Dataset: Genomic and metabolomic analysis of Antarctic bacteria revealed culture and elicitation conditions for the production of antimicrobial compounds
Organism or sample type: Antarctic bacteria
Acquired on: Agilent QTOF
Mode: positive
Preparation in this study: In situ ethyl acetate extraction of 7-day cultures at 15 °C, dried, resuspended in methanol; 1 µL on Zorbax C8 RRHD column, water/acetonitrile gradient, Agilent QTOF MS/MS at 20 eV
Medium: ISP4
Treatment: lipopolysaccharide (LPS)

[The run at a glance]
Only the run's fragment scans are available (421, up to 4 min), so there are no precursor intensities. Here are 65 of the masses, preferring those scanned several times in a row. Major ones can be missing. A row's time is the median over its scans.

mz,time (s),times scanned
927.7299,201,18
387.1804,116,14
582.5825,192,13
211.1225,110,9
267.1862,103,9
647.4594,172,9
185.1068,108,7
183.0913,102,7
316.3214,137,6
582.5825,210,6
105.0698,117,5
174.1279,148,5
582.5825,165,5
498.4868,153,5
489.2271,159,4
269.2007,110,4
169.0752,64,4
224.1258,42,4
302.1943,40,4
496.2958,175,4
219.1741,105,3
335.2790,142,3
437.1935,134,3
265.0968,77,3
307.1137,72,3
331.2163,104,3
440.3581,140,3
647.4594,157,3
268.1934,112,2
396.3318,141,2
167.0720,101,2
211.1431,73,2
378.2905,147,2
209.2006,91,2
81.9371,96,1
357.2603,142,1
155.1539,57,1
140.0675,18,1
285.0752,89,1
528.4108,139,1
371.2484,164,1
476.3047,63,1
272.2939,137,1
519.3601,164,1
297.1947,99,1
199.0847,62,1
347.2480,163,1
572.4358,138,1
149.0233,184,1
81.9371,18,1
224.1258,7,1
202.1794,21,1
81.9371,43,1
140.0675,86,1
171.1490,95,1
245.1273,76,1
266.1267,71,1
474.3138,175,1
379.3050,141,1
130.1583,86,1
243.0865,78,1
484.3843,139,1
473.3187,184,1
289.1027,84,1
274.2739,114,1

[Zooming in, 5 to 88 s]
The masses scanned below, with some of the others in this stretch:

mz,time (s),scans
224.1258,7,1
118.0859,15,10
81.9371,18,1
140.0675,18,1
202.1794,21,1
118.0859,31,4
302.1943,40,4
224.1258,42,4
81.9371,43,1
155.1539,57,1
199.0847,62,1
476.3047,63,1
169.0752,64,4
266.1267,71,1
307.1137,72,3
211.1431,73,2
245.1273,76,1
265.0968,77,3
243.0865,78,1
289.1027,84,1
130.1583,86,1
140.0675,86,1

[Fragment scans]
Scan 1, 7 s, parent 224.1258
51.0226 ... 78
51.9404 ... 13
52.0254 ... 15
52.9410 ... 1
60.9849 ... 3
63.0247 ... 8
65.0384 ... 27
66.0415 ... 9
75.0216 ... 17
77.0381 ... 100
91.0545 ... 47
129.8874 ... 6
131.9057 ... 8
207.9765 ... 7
Tentative composition C12H18NO3+. A better scan would help confirm this.
Annotated peaks: 91.0545 C7H7+ | 77.0381 C6H5+ | 65.0384 C5H5+ | 51.0226 C4H3+

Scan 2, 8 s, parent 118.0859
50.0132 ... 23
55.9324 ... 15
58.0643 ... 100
Tentative composition C5H12NO2+.
Annotated peaks: 58.0643 C3H8N+

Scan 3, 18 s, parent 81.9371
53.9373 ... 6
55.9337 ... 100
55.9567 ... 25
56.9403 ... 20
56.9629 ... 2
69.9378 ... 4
Reads as inorganic or metal-containing ion.

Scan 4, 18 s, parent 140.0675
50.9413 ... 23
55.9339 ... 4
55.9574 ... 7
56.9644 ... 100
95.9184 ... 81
Composition C5H11NNaO2+; not identified further. This ion alone may not settle the call. Much of the strong signal is not assigned to this ion.

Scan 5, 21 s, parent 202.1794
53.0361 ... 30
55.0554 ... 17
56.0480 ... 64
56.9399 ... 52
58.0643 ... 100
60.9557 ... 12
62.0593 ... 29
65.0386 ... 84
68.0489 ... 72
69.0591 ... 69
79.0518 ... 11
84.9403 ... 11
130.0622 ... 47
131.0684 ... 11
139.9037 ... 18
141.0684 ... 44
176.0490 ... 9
Likely formula C11H23NO2 ([M+H]+, ion C11H24NO2+).
Annotated peaks: 68.0489 C4H6N+ | 65.0386 C5H5+ | 62.0593 C2H8NO+ | 58.0643 C3H8N+ | 56.0480 C3H6N+ | 55.0554 C4H7+

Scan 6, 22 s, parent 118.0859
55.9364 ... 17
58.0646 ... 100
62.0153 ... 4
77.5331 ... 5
Composition C5H12NO2+; not identified further.
Annotated peaks: 58.0646 C3H8N+

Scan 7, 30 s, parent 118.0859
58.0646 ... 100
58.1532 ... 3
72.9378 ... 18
Composition C5H12NO2+; not identified further.
Annotated peaks: 58.0646 C3H8N+

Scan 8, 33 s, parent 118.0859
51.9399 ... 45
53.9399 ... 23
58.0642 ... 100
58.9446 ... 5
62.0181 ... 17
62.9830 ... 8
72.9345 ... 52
Composition C5H12NO2+; not identified further. Much of the strong signal is not assigned to this ion.

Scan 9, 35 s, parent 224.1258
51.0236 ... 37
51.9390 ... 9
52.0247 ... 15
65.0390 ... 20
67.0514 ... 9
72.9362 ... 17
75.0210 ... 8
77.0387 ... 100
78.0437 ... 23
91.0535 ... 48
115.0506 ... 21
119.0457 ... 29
Composition C12H18NO3+; not identified further. A better scan would help confirm this.
Annotated peaks: 91.0535 C7H7+ | 77.0387 C6H5+ | 65.0390 C5H5+ | 51.0236 C4H3+

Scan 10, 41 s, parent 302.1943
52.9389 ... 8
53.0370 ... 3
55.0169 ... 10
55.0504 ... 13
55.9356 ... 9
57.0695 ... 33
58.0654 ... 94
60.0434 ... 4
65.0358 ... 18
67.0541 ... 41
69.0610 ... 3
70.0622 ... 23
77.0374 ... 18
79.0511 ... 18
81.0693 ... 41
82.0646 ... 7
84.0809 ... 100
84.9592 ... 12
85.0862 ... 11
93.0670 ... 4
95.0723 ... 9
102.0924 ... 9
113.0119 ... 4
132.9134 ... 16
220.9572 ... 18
Likely formula C15H27NO5 ([M+H]+, ion C15H28NO5+).
Annotated peaks: 102.0924 C5H12NO+ | 84.0809 C5H10N+ | 82.0646 C5H8N+ | 81.0693 C6H9+ | 77.0374 C6H5+ | 67.0541 C5H7+ | 60.0434 C2H6NO+ | 58.0654 C3H8N+ | 57.0695 C4H9+ | 55.0169 C3H3O+
Possible structures for C15H27NO5 [M+H]+ (probability): 11% CC1(C)CC(OC(=O)CCC(=O)O)CC(C)(C)N1CCO | 4% CC1(C)CC(O)CC(C)(C)N1CCOC(=O)CCC(=O)O | 85% something else

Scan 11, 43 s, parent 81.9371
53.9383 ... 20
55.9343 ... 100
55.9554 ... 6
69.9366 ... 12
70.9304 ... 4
Reads as inorganic or metal-containing ion.

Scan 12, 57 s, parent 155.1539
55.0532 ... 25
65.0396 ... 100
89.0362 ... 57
Tentative composition C9H19N2+.
Annotated peaks: 65.0396 C5H5+ | 55.0532 C4H7+
Possible structures for C9H18N2 [M+H]+ (probability): 34% 2-[5-(aziridin-2-yl)pentyl]aziridine, C(CCC1CN1)CCC1CN1 | 7% CC=C(C)C=NN(CC)CC | 59% something else

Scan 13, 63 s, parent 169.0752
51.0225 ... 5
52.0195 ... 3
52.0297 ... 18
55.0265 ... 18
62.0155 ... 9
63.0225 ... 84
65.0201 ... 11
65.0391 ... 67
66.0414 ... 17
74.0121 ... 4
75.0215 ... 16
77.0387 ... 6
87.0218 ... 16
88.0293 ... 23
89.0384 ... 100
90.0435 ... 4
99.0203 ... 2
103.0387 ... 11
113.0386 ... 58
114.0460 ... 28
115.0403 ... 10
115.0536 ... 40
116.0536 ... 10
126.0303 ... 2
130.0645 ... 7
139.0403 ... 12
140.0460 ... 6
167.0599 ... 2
[M+H]+ of C11H8N2; best candidate, uncertain: Norharman, c1ccc2c(c1)[nH]c1cnccc12.
Annotated peaks: 130.0645 C9H8N+ | 115.0536 C9H7+ | 113.0386 C9H5+ | 89.0384 C7H5+ | 77.0387 C6H5+ | 65.0391 C5H5+ | 63.0225 C5H3+ | 51.0225 C4H3+
Possible structures for C11H8N2 [M+H]+ (probability): 52% Norharman, c1ccc2c(c1)[nH]c1cnccc12 | 4% C1=Cc2c[nH]c3cccc(c23)C=N1 | 44% something else

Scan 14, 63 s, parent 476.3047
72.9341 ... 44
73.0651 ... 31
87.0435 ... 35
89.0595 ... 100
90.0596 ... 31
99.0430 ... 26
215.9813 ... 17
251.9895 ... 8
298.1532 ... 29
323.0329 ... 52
Likely decaethylene glycol, OCCOCCOCCOCCOCCOCCOCCOCCOCCOCCO (C20H42O11, [M+NH4]+).
Annotated peaks: 99.0430 C5H7O2+ | 89.0595 C4H9O2+ from *CCOCCO | 87.0435 C4H7O2+ | 73.0651 C4H9O+
Possible structures for C20H42O11 [M+NH4]+ (probability): 82% decaethylene glycol, OCCOCCOCCOCCOCCOCCOCCOCCOCCOCCO | 18% something else

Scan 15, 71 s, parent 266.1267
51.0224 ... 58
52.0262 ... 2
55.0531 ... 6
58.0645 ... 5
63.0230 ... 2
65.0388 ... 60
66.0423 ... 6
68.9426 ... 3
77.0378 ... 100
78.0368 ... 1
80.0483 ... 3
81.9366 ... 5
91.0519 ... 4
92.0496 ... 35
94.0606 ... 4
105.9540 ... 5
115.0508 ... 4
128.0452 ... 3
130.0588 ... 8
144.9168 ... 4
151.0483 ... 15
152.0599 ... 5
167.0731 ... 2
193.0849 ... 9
Likely formula C16H15N3O ([M+H]+, ion C16H16N3O+).
Annotated peaks: 92.0496 C6H6N+ | 77.0378 C6H5+ | 65.0388 C5H5+ | 58.0645 C3H8N+ | 55.0531 C4H7+ | 51.0224 C4H3+

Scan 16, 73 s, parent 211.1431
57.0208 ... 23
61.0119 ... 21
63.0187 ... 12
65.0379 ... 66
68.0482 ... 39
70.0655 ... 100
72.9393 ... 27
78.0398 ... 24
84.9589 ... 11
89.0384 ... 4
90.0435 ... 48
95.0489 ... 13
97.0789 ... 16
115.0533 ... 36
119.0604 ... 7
Likely formula C11H18N2O2 ([M+H]+, ion C11H19N2O2+).
Annotated peaks: 115.0533 C9H7+ | 95.0489 C6H7O+ | 89.0384 C7H5+ | 70.0655 C4H8N+ | 68.0482 C4H6N+ | 65.0379 C5H5+
Possible structures for C11H18N2O2 [M+H]+ (probability): 13% Cyclo(proline-leucine), CC(C)CC1NC(=O)C2CCCN2C1=O | 87% something else

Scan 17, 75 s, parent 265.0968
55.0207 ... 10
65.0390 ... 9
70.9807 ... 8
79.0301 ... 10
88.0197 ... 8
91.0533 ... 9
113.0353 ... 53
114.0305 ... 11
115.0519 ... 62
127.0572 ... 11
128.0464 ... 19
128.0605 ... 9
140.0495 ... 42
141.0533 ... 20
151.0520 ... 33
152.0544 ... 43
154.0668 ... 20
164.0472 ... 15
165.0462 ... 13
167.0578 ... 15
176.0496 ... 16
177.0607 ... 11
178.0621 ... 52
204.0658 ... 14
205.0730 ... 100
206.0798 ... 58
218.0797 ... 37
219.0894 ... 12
Composition C16H13N2O2+; not identified further. A better scan would help confirm this. Much of the strong signal is not assigned to this ion.

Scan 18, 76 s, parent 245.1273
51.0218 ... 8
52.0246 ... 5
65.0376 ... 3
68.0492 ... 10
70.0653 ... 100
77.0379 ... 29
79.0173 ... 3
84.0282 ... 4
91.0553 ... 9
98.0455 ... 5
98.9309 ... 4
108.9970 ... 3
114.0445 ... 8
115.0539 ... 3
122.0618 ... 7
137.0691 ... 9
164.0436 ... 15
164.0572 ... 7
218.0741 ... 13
Likely formula C14H16N2O2 ([M+H]+, ion C14H17N2O2+).
Annotated peaks: 137.0691 C7H9N2O+ | 91.0553 C7H7+ | 77.0379 C6H5+ | 70.0653 C4H8N+ | 68.0492 C4H6N+ | 51.0218 C4H3+

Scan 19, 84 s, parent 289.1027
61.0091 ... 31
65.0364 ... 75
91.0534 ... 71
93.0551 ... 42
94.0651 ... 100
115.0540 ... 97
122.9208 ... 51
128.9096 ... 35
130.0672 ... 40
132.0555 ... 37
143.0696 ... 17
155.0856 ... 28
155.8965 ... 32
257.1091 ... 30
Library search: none. No confident formula. Small ions: 155.0856 C12H11+, 115.0540 C9H7+, 94.0651 C6H8N+.

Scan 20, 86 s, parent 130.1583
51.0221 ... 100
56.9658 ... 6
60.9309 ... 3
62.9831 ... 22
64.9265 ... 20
Composition C8H20N+; not identified further.

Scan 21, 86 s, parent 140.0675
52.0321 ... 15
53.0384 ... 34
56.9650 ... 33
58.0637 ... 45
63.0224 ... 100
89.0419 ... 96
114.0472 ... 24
Likely formula C5H11NO2 ([M+Na]+, ion C5H11NNaO2+). This ion alone may not settle the call.
Annotated peaks: 63.0224 C5H3+ | 58.0637 C3H8N+ | 53.0384 C4H5+

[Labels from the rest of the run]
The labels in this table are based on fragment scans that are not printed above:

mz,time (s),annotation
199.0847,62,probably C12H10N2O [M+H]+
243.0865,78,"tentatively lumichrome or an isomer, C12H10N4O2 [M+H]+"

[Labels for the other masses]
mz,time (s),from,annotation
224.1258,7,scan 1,tentatively C12H18NO3+
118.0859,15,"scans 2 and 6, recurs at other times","tentatively C5H12NO2+ (perhaps background, or a peak's tail)"
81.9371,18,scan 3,probably an inorganic or metal-containing ion
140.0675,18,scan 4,probably C5H11NNaO2+ (the spectrum may be mixed)
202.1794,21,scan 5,probably C11H23NO2 [M+H]+
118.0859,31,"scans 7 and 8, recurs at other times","C5H12NO2+ (perhaps background, or a peak's tail)"
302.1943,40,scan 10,probably C15H27NO5 [M+H]+
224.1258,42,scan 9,probably C12H18NO3+
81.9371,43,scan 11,probably an inorganic or metal-containing ion
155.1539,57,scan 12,tentatively C9H19N2+
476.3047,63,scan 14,"likely decaethylene glycol, C20H42O11 [M+NH4]+, usually a lab contaminant"
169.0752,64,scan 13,"tentatively Norharman, C11H8N2 [M+H]+"
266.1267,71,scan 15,probably C16H15N3O [M+H]+
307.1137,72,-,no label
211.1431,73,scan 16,probably C11H18N2O2 [M+H]+
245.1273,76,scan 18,probably C14H16N2O2 [M+H]+
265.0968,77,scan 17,probably C16H13N2O2+ (the spectrum may be mixed)
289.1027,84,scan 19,no label
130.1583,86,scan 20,probably C8H20N+
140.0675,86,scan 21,probably C5H11NO2 [M+Na]+